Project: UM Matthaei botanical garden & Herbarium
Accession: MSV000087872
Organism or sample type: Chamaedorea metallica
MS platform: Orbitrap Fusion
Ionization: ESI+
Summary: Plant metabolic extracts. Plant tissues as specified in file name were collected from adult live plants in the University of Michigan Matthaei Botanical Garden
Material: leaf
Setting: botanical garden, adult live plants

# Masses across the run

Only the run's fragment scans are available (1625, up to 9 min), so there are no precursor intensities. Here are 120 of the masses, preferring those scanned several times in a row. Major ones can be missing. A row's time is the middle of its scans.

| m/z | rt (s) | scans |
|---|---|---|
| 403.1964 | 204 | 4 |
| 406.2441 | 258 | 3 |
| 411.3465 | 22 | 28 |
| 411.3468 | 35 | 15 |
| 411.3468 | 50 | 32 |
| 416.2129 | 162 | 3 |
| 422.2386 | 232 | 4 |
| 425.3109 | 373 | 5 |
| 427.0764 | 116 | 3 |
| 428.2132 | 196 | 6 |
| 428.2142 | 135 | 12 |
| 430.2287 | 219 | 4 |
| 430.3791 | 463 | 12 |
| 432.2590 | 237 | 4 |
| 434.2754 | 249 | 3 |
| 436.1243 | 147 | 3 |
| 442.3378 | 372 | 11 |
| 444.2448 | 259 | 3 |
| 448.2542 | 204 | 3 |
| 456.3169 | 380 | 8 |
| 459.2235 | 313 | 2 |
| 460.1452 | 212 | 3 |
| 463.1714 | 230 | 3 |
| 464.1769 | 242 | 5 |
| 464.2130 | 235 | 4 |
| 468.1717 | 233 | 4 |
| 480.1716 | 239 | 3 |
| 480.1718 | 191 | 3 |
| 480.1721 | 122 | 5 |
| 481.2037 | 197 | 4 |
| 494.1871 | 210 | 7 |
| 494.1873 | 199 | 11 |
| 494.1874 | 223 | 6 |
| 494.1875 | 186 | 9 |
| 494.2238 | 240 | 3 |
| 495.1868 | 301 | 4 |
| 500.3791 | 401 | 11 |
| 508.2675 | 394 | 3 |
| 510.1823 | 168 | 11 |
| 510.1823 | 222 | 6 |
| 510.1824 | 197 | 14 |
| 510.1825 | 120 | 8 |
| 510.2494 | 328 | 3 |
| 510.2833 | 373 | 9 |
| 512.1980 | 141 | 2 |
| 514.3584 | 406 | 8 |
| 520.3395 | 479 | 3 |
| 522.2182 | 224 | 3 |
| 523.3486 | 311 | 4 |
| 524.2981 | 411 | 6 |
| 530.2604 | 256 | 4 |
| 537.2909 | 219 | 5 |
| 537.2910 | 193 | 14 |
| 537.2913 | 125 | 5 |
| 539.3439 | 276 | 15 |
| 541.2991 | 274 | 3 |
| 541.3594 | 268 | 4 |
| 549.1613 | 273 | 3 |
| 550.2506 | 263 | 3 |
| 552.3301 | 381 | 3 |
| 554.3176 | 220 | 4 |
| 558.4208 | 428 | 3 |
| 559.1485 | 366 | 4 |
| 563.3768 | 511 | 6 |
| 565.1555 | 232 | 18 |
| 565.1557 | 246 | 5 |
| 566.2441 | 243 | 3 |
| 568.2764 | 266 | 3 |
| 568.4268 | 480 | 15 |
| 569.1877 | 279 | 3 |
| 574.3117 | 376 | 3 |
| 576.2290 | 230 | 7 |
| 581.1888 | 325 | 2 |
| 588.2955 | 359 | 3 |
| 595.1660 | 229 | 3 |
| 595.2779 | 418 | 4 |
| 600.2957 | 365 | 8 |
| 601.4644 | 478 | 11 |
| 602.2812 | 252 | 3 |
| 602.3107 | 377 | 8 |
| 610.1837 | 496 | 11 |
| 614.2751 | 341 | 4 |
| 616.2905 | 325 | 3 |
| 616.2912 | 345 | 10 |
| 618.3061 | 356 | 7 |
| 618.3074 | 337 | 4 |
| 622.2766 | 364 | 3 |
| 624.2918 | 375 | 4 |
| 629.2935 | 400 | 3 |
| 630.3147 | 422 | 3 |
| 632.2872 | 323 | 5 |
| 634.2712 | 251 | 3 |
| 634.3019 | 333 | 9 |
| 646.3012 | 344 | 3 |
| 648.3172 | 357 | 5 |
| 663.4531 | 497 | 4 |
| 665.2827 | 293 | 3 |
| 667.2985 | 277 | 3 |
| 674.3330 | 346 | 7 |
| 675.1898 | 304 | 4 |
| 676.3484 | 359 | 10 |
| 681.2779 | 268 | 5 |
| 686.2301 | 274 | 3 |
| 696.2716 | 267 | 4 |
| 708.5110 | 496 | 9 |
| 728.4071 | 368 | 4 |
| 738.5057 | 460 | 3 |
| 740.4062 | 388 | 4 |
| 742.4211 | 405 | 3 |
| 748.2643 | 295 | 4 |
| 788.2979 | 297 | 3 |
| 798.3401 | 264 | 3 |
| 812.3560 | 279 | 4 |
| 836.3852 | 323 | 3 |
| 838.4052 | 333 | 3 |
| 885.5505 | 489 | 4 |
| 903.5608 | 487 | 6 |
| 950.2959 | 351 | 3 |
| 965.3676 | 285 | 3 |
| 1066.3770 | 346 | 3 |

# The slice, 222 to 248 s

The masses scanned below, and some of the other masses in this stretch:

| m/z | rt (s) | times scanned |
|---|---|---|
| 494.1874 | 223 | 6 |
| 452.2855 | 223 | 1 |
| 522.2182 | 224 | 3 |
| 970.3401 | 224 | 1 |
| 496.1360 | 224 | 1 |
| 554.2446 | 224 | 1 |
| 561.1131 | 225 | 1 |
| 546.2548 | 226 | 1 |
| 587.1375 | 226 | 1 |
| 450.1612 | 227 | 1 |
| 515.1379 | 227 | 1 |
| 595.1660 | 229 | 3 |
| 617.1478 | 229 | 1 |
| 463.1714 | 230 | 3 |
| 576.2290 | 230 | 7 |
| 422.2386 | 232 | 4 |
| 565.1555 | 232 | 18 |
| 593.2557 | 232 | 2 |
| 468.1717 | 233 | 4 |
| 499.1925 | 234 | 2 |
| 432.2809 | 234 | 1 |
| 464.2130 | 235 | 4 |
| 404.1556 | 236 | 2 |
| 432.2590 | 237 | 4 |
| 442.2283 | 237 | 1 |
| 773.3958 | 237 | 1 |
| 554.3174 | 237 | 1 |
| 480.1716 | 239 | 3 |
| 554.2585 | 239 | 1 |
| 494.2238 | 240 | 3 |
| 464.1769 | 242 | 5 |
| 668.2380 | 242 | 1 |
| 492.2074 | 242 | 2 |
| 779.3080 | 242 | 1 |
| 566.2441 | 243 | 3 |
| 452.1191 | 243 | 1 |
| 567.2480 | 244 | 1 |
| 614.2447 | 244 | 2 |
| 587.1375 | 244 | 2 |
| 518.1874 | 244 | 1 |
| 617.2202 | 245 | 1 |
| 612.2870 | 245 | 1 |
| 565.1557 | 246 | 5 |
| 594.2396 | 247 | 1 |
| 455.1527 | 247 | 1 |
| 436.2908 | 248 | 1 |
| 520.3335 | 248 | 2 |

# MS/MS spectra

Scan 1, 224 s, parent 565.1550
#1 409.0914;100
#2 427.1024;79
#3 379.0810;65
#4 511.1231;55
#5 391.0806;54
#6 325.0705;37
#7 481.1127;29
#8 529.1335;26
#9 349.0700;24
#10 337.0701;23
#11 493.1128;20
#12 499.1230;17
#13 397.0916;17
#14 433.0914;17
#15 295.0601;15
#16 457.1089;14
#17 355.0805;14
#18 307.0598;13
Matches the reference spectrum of Isoschaftoside. Formula C26H28O14, ion [M+H]+, structure O=c1cc(-c2ccc(O)cc2)oc2c(C3OC(CO)C(O)C(O)C3O)c(O)c(C3OCC(O)C(O)C3O)c(O)c12. Alternative with the same formula: Schaftoside (O=c1cc(-c2ccc(O)cc2)oc2c(C3OCC(O)C(O)C3O)c(O)c(C3OC(CO)C(O)C(O)C3O)c(O)c12). Belongs to Phenylpropanoids and polyketides > Flavonoids.
Peaks:
295.0601 C17H11O5+
307.0598 C18H11O5+
325.0705 C18H13O6+
337.0701 C19H13O6+
355.0805 C19H15O7+
397.0916 C21H17O8+
427.1024 C22H19O9+
433.0914 C24H17O8+
481.1127 C25H21O10+
493.1128 C26H21O10+
499.1230 C25H23O11+
511.1231 C26H23O11+ loss of 3 H2O
529.1335 C26H25O12+ loss of 2 H2O

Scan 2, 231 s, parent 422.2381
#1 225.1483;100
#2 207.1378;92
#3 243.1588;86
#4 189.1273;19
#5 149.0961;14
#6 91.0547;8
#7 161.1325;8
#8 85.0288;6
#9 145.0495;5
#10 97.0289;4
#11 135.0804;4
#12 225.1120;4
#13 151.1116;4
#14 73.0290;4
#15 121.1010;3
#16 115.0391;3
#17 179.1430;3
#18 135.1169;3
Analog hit: 12:4+3O fatty acyl hexoside | O=C(O)CC1CCC(=O)C1CC=CCCOC1OC(CO)C(O)C(O)C1O | [M+NH4]+ | delta +16.0313 | +CH4. That gives C19H32O9 ([M+NH4]+). The link is tentative.
Peaks:
85.0288 C4H5O2+
91.0547 C7H7+
97.0289 C5H5O2+
121.1010 C9H13+
135.1169 C10H15+
145.0495 C6H9O4+
149.0961 C10H13O+
161.1325 C12H17+
179.1430 C12H19O+
189.1273 C13H17O+
207.1378 C13H19O2+
225.1483 C13H21O3+
243.1588 C13H23O4+

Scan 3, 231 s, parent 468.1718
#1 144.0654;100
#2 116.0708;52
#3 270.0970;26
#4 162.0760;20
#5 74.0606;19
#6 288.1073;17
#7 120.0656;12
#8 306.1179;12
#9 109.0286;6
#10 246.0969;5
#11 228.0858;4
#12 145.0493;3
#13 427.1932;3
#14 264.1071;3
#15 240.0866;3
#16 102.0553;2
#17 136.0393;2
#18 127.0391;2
Tentative composition C18H30NO13+.
Peaks:
74.0606 C3H8NO+
109.0286 C6H5O2+
116.0708 C5H10NO2+
120.0656 C4H10NO3+
144.0654 C6H10NO3+
162.0760 C6H12NO4+
246.0969 C10H16NO6+
270.0970 C12H16NO6+
288.1073 C12H18NO7+
306.1179 C12H20NO8+

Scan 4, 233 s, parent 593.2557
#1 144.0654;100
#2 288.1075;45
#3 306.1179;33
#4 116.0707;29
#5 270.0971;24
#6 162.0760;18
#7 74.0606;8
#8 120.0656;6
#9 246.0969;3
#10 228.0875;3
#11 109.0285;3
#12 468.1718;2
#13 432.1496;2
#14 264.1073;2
Tentative composition C25H41N2O14+. This ion alone may not settle the call.
Peaks:
74.0606 C3H8NO+
116.0707 C5H10NO2+
120.0656 C4H10NO3+
144.0654 C6H10NO3+
162.0760 C6H12NO4+
270.0971 C12H16NO6+
288.1075 C12H18NO7+
306.1179 C12H20NO8+

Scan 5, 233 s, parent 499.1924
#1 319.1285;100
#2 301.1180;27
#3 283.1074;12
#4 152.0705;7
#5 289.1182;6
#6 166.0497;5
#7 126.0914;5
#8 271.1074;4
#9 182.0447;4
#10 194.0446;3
Ion C22H31N2O11+, likely [M+H]+ of C22H30N2O11; structure open.
Peaks:
126.0914 C7H12NO+
152.0705 C8H10NO2+
166.0497 C8H8NO3+
289.1182 C15H17N2O4+
301.1180 C16H17N2O4+
319.1285 C16H19N2O5+

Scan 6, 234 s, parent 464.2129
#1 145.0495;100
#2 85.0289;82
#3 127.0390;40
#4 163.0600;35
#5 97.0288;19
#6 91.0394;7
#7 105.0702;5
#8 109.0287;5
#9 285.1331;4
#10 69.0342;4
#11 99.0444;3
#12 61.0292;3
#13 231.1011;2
Ion C20H34NO11+, likely [M+NH4]+ of C20H30O11; structure open. Likely class: Organooxygen compounds.
Candidates for C20H30O11 [M+NH4]+, with the chance of each:
OCC1OC(OCC2OC(OCCc3ccccc3)C(O)C(O)C2O)C(O)C(O)C1O: 13%
Phenethyl sophoroside, OCC1OC(OC2C(OCCc3ccccc3)OC(CO)C(O)C2O)C(O)C(O)C1O: 7%
other: 80%
Peaks:
69.0342 C4H5O+
85.0289 C4H5O2+
91.0394 C3H7O3+
97.0288 C5H5O2+
105.0702 C8H9+
109.0287 C6H5O2+
145.0495 C6H9O4+
163.0600 C6H11O5+
285.1331 C14H21O6+

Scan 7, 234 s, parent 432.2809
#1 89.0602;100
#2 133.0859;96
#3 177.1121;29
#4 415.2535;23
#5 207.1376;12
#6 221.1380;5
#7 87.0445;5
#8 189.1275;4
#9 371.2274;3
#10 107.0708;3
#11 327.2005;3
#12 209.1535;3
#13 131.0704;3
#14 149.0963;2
Likely Nonaethylene glycol, OCCOCCOCCOCCOCCOCCOCCOCCOCCO (C18H38O10, [M+NH4]+). Likely class: Organooxygen compounds.
Candidates for C18H38O10 [M+NH4]+, with the chance of each:
Nonaethylene glycol, OCCOCCOCCOCCOCCOCCOCCOCCOCCO: 87%
other: 13%
Peaks:
87.0445 C4H7O2+
89.0602 C4H9O2+
133.0859 C6H13O3+
177.1121 C8H17O4+
189.1275 C13H17O+
207.1376 C13H19O2+
221.1380 C10H21O5+
415.2535 C18H39O10+ loss of NH3

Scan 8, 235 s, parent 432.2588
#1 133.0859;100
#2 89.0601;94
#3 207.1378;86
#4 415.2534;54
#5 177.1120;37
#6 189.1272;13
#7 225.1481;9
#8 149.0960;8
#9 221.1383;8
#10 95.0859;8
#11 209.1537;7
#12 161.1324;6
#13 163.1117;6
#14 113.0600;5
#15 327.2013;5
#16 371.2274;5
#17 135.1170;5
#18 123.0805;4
Ion C21H38NO8+, likely [M+NH4]+ of C21H34O8; structure open. A better scan would help confirm this.
Peaks:
89.0601 C4H9O2+
95.0859 C7H11+
113.0600 C6H9O2+
123.0805 C8H11O+
133.0859 C6H13O3+
135.1170 C10H15+
149.0960 C10H13O+
161.1324 C12H17+
163.1117 C11H15O+
177.1120 C8H17O4+
189.1272 C13H17O+
207.1378 C13H19O2+
209.1537 C13H21O2+
221.1383 C10H21O5+
225.1481 C13H21O3+
327.2013 C14H31O8+

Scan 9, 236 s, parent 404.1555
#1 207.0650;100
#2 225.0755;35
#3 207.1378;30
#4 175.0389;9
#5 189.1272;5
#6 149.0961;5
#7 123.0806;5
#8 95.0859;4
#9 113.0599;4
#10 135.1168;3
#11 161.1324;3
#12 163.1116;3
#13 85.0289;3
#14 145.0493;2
Tentatively Sinapic acid O-glucoside, COc1cc(C=CC(=O)O)cc(OC)c1OC1OC(CO)C(O)C(O)C1O or a related isomer (C17H22O10, [M+NH4]+). Likely class: Organooxygen compounds.
Candidates for C17H22O10 [M+NH4]+, with the chance of each:
Sinapic acid O-glucoside, COc1cc(C=CC(=O)O)cc(OC)c1OC1OC(CO)C(O)C(O)C1O: 44%
Sinapoylhexoside, COc1cc(C=CC(=O)OC2OC(CO)C(O)C(O)C2O)cc(OC)c1O: 40%
other: 16%
Peaks:
95.0859 C7H11+
113.0599 C6H9O2+
123.0806 C8H11O+
149.0961 C10H13O+
175.0389 C10H7O3+
189.1272 C13H17O+
207.0650 C11H11O4+
207.1378 C13H19O2+
225.0755 C11H13O5+

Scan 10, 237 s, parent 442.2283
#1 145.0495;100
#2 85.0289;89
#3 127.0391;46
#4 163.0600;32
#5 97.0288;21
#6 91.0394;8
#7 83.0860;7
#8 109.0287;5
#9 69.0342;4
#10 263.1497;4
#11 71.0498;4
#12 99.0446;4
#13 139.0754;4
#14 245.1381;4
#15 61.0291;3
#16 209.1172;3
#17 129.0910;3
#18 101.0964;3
Ion C18H36NO11+, likely [M+NH4]+ of C18H32O11; structure open.
Peaks:
69.0342 C4H5O+
71.0498 C4H7O+
83.0860 C6H11+
85.0289 C4H5O2+
91.0394 C3H7O3+
97.0288 C5H5O2+
109.0287 C6H5O2+
145.0495 C6H9O4+
163.0600 C6H11O5+
263.1497 C12H23O6+

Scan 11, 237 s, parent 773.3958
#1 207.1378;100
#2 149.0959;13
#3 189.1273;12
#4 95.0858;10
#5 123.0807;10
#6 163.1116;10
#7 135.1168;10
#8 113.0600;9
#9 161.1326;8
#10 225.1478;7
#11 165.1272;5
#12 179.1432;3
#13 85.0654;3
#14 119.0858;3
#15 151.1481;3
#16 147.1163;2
Ion formula C38H61O16+; adduct and structure open.
Candidates for C19H30O8 [2M+H]+, with the chance of each:
CC1=C(C=CC(C)O)C(C)(C)CC(OC2OC(CO)C(O)C(O)C2O)C1=O (in silico): 13%
Apocynoside I, CC(O)C=CC1C(COC2OC(CO)C(O)C(O)C2O)=CC(=O)CC1(C)C: 5%
CC1=CC(=O)CC(C)(C)C1=CC(O)C(C)OC1OC(CO)C(O)C(O)C1O: 4%
CC1=C(C=CC(C)OC2OC(CO)C(O)C(O)C2O)C(C)(C)CC(O)C1=O: 4%
other: 74%
Peaks:
95.0858 C7H11+
113.0600 C6H9O2+
123.0807 C8H11O+
135.1168 C10H15+
149.0959 C10H13O+
161.1326 C12H17+
163.1116 C11H15O+
165.1272 C11H17O+
189.1273 C13H17O+
207.1378 C13H19O2+
225.1478 C13H21O3+

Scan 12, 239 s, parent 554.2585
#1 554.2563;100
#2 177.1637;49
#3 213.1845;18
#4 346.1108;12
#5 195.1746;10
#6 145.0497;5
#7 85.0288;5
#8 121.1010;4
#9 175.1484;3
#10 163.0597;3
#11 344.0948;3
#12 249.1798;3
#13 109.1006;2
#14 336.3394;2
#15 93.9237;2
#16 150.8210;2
Small ions: 121.1010 C9H13+, 85.0288 C4H5O2+. Candidate ion formulas, none certain: C31H40NO6S+ 0.14.

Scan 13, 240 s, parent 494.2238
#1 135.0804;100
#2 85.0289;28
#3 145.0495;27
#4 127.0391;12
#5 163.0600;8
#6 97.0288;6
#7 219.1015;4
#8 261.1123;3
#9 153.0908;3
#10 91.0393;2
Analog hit: Benzyl gentiobioside | OCC1OC(OCC2OC(OCc3ccccc3)C(O)C(O)C2O)C(O)C(O)C1O | [M+NH4]+ | delta +44.0262 | +C2H4O. Likely C21H32O12, observed as [M+NH4]+. The link is tentative.
Peaks:
85.0289 C4H5O2+
97.0288 C5H5O2+
135.0804 C9H11O+
145.0495 C6H9O4+
163.0600 C6H11O5+
219.1015 C13H15O3+
261.1123 C15H17O4+

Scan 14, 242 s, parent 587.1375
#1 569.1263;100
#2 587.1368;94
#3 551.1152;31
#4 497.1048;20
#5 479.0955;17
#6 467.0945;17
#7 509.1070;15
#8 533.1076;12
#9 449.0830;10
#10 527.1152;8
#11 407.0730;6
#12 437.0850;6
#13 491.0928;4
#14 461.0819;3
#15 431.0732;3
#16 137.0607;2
C26H28O14, [M+Na]+: Schaftoside or an isomer (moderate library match). O=c1cc(-c2ccc(O)cc2)oc2c(C3OCC(O)C(O)C3O)c(O)c(C3OC(CO)C(O)C(O)C3O)c(O)c12 Ambiguous: Isoschaftoside (O=c1cc(-c2ccc(O)cc2)oc2c(C3OC(CO)C(O)C(O)C3O)c(O)c(C3OCC(O)C(O)C3O)c(O)c12) fits too.
Peaks:
407.0730 C20H16NaO8+
437.0850 C21H18NaO9+
449.0830 C22H18NaO9+
467.0945 C22H20NaO10+
479.0955 C23H20NaO10+
497.1048 C23H22NaO11+ loss of C3H6O3
527.1152 C24H24NaO12+ loss of C2H4O2
569.1263 C26H26NaO13+ loss of H2O
587.1368 precursor

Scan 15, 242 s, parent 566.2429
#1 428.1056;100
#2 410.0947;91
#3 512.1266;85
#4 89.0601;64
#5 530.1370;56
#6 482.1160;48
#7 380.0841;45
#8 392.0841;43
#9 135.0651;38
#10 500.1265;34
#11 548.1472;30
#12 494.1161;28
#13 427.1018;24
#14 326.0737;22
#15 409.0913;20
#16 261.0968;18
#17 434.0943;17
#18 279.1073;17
Ion formula C24H40NO14+; adduct and structure open. A better scan would help confirm this.
Peaks:
89.0601 C4H9O2+
135.0651 C5H11O4+
261.0968 C11H17O7+
279.1073 C11H19O8+
326.0737 C10H16NO11+
380.0841 C13H18NO12+
392.0841 C14H18NO12+
410.0947 C14H20NO13+
428.1056 C14H22NO14+

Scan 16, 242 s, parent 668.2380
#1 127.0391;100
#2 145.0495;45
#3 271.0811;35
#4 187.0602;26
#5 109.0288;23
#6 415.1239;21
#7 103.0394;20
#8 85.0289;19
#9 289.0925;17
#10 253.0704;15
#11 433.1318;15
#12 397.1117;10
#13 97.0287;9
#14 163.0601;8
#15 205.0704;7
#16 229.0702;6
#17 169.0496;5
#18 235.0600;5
Tentative composition C27H42NO18+.
Peaks:
85.0289 C4H5O2+
97.0287 C5H5O2+
103.0394 C4H7O3+
109.0288 C6H5O2+
145.0495 C6H9O4+
163.0601 C6H11O5+
169.0496 C8H9O4+
187.0602 C8H11O5+
205.0704 C8H13O6+
229.0702 C10H13O6+
235.0600 C12H11O5+
253.0704 C12H13O6+
271.0811 C12H15O7+
289.0925 C12H17O8+
397.1117 C18H21O10+
415.1239 C18H23O11+

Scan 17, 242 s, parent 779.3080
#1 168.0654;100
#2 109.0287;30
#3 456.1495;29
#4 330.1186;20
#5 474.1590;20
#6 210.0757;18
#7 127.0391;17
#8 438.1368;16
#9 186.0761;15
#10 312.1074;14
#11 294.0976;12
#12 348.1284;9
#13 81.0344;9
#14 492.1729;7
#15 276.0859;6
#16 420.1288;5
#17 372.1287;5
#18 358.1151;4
Small ions: 109.0287 C6H5O2+, 81.0344 C5H5O+.

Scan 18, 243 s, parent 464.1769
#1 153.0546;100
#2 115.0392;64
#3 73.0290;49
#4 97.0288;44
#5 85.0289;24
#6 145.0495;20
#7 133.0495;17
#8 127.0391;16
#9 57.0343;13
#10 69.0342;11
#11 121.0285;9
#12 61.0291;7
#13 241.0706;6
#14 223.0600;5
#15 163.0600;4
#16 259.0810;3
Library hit: Gaultherin; C19H26O12; [M+NH4]+; C1OC(OCC2OC(Oc3ccccc3C(=O)OC)C(O)C(O)C2O)C(O)C(O)C1O. No standard was run, so an isomer is possible.
Peaks:
57.0343 C3H5O+
61.0291 C2H5O2+
69.0342 C4H5O+
73.0290 C3H5O2+
85.0289 C4H5O2+
97.0288 C5H5O2+
115.0392 C5H7O3+
121.0285 C7H5O2+
133.0495 C5H9O4+
145.0495 C6H9O4+
153.0546 C8H9O3+
163.0600 C6H11O5+
223.0600 C11H11O5+
241.0706 C11H13O6+
259.0810 C11H15O7+

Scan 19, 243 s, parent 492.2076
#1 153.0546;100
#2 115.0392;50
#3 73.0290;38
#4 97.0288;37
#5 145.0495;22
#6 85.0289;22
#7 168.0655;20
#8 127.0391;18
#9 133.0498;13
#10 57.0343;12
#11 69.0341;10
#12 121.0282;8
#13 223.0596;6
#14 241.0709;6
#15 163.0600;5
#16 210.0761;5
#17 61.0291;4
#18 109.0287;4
Ion C21H34NO12+, likely [M+NH4]+ of C21H30O12; structure open.
Peaks:
57.0343 C3H5O+
61.0291 C2H5O2+
69.0341 C4H5O+
73.0290 C3H5O2+
85.0289 C4H5O2+
97.0288 C5H5O2+
115.0392 C5H7O3+
121.0282 C7H5O2+
133.0498 C5H9O4+
145.0495 C6H9O4+
153.0546 C8H9O3+
163.0600 C6H11O5+
168.0655 C8H10NO3+
210.0761 C10H12NO4+
223.0596 C11H11O5+
241.0709 C11H13O6+

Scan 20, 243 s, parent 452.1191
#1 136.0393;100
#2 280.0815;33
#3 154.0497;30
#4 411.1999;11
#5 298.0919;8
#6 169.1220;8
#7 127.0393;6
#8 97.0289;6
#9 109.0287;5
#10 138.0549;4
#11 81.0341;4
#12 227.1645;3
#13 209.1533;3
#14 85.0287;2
Level 3: related to the [M+H]+ ion of [(2R,3S,4S,5R,6S)-6-(3,4-dihydroxybenzoyl)oxy-3,4,5-trihydroxyoxan-2-yl]methyl 3,4-dihydroxybenzoate, O=C(OCC1OC(OC(=O)c2ccc(O)c(O)c2)C(O)C(O)C1O)c1ccc(O)c(O)c1, with +HN -O (-0.9840 Da). So [M+H]+ of C20H21NO11. The scaffold is a hypothesis.
Peaks:
81.0341 C5H5O+
85.0287 C4H5O2+
97.0289 C5H5O2+
109.0287 C6H5O2+
136.0393 C7H6NO2+
154.0497 C7H8NO3+
280.0815 C13H14NO6+

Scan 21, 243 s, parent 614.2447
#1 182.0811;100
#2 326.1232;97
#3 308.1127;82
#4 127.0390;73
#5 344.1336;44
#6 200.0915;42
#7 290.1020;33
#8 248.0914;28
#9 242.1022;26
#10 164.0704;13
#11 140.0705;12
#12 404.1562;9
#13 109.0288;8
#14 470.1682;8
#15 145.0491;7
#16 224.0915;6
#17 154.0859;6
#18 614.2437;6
Ion formula C28H40NO14+; adduct and structure open.
Peaks:
109.0288 C6H5O2+
140.0705 C7H10NO2+
145.0491 C6H9O4+
154.0859 C8H12NO2+
164.0704 C9H10NO2+
182.0811 C9H12NO3+
200.0915 C9H14NO4+
224.0915 C11H14NO4+
242.1022 C11H16NO5+
248.0914 C13H14NO4+
290.1020 C15H16NO5+
308.1127 C15H18NO6+
326.1232 C15H20NO7+
344.1336 C15H22NO8+
404.1562 C17H26NO10+
470.1682 C21H28NO11+
614.2437 precursor

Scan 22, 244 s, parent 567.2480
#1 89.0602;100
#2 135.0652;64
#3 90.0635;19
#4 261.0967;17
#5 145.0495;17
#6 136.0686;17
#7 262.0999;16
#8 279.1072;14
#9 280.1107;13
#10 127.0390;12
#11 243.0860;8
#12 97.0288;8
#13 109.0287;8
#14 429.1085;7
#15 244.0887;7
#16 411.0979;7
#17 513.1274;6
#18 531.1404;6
Ion C24H40NO14+, likely [M+NH4]+ of C24H36O14; structure open. What was isolated is the M+1 isotope of that ion.

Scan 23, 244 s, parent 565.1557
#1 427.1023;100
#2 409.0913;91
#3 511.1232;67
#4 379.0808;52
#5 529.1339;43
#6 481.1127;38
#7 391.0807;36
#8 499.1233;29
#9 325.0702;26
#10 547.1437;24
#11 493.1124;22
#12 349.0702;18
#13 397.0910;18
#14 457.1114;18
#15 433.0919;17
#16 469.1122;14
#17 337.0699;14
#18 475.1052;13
Appears at about the same time as scan 14, and the two masses fit one molecule, C26H28O14, as [M+Na]+ there and [M+H]+ here. From this scan alone: Level 2: Isoschaftoside | C26H28O14 | [M+H]+ | c1(C2OC(CO)C(O)C(O)C2O)c(O)c(C2OCC(O)C(O)C2O)c(O)c2c(=O)cc(-c3ccc(O)cc3)oc12 The isomer Schaftoside (O=c1cc(-c2ccc(O)cc2)oc2c(C3OCC(O)C(O)C3O)c(O)c(C3OC(CO)C(O)C(O)C3O)c(O)c12) fits about as well. Compound class: Flavonoids.
Peaks:
325.0702 C18H13O6+
337.0699 C19H13O6+
397.0910 C21H17O8+
427.1023 C22H19O9+
433.0919 C24H17O8+
457.1114 C23H21O10+
469.1122 C24H21O10+
475.1052 C26H19O9+
481.1127 C25H21O10+
493.1124 C26H21O10+
499.1233 C25H23O11+
511.1232 C26H23O11+ loss of 3 H2O
529.1339 C26H25O12+ loss of 2 H2O
547.1437 C26H27O13+ loss of H2O

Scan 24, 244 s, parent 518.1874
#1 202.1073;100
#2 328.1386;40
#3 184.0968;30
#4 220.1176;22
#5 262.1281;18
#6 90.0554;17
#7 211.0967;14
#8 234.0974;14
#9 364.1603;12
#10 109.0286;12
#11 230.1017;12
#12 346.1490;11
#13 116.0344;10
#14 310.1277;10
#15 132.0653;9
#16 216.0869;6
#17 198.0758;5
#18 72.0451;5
Ion formula C22H32NO13+; adduct and structure open.
Peaks:
72.0451 C3H6NO+
90.0554 C3H8NO2+
109.0286 C6H5O2+
116.0344 C4H6NO3+
132.0653 C5H10NO3+
184.0968 C9H14NO3+
198.0758 C9H12NO4+
202.1073 C9H16NO4+
211.0967 C11H15O4+
216.0869 C9H14NO5+
220.1176 C9H18NO5+
230.1017 C10H16NO5+
234.0974 C9H16NO6+
262.1281 C11H20NO6+
310.1277 C15H20NO6+
328.1386 C15H22NO7+
346.1490 C15H24NO8+
364.1603 C15H26NO9+

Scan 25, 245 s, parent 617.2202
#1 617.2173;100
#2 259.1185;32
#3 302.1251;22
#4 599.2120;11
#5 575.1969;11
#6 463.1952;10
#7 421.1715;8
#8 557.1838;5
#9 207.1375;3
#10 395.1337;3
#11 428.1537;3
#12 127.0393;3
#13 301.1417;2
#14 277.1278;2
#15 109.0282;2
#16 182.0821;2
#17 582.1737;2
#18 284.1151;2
Losses from the precursor: H2O to 599.2120.

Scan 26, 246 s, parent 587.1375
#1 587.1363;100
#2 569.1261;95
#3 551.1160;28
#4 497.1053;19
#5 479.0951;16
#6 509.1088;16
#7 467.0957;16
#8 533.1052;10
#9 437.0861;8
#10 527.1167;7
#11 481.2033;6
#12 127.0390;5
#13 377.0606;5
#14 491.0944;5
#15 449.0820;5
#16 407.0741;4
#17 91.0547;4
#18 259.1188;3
Elutes with scan 23, and together they fit one molecule, C26H28O14, as [M+H]+ there and [M+Na]+ here. From this scan alone: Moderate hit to Schaftoside, O=c1cc(-c2ccc(O)cc2)oc2c(C3OCC(O)C(O)C3O)c(O)c(C3OC(CO)C(O)C(O)C3O)c(O)c12; C26H28O14 as [M+Na]+. The formula is firmer than the structure. The isomer Isoschaftoside (O=c1cc(-c2ccc(O)cc2)oc2c(C3OC(CO)C(O)C(O)C3O)c(O)c(C3OCC(O)C(O)C3O)c(O)c12) fits about as well. Belongs to Phenylpropanoids and polyketides > Flavonoids.
Peaks:
407.0741 C20H16NaO8+
479.0951 C23H20NaO10+
497.1053 C23H22NaO11+ loss of C3H6O3
527.1167 C24H24NaO12+ loss of C2H4O2
569.1261 C26H26NaO13+ loss of H2O
587.1363 precursor

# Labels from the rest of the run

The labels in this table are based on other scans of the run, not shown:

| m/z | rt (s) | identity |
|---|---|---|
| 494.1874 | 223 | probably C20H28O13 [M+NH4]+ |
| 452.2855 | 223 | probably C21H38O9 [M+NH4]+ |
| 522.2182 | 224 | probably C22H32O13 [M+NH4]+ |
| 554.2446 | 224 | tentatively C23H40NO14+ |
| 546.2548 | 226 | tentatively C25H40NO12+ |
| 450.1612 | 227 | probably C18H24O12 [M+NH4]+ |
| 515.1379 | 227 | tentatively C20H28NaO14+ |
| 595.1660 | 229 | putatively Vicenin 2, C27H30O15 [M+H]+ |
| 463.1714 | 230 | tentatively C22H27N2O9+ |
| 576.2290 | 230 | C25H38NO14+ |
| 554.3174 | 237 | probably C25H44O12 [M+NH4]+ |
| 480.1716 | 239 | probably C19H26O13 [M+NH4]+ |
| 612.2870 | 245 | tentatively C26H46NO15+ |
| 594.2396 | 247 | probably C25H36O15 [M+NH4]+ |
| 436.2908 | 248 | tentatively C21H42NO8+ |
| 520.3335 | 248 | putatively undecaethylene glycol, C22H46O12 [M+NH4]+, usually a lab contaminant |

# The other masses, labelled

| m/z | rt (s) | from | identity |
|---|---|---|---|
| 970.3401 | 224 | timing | probably [2M+NH4]+ of the molecule that gives 494.1874 (C20H28O13) |
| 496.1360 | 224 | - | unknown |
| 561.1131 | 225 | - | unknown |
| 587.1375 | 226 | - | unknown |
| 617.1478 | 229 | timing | probably [M+Na]+ of the molecule that gives 595.1660 (putatively Vicenin 2) |
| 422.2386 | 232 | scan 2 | probably C19H32O9 [M+NH4]+ |
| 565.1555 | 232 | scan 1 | putatively Isoschaftoside or an isomer, C26H28O14 [M+H]+ |
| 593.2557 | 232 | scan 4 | tentatively C25H41N2O14+ |
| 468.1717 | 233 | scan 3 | tentatively C18H30NO13+ |
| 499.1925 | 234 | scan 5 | probably C22H30N2O11 [M+H]+ |
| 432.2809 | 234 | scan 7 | likely Nonaethylene glycol, C18H38O10 [M+NH4]+, usually a lab contaminant |
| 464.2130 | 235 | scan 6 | probably C20H30O11 [M+NH4]+ |
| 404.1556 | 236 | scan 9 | tentatively Sinapic acid O-glucoside or an isomer, C17H22O10 [M+NH4]+ |
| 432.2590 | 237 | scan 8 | probably C21H34O8 [M+NH4]+ |
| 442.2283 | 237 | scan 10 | probably C18H32O11 [M+NH4]+ |
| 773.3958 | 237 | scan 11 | C38H61O16+ |
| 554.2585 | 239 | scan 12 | unknown |
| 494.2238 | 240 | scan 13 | probably C21H32O12 [M+NH4]+ |
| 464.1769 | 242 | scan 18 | putatively Gaultherin or an isomer, C19H26O12 [M+NH4]+ |
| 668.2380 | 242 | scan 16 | tentatively C27H42NO18+ |
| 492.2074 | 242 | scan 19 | probably C21H30O12 [M+NH4]+ |
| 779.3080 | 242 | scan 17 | unknown |
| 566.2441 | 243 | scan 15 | probably C24H40NO14+ |
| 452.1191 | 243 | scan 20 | probably C20H21NO11 [M+H]+ |
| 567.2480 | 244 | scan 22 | perhaps an isotope peak of C24H40NO14+ |
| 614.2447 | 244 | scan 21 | C28H40NO14+ |
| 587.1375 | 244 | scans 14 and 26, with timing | tentatively Schaftoside or an isomer, C26H28O14 [M+Na]+, though it may just be [M+Na]+ of the molecule that gives 565.1557 (putatively Isoschaftoside or an isomer) |
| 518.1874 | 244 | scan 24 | C22H32NO13+ |
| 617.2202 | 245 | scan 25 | unknown |
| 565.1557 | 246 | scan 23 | putatively Isoschaftoside or an isomer, C26H28O14 [M+H]+ |
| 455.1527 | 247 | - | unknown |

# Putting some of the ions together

- At 223 s, 2 masses probably come from one molecule, C20H28O13: 494.1874 [M+NH4]+ and 970.3401 [2M+NH4]+.
- At 229 s, 2 masses probably come from one molecule, putatively Vicenin 2 (C27H30O15): 595.1660 [M+H]+ and 617.1478 [M+Na]+.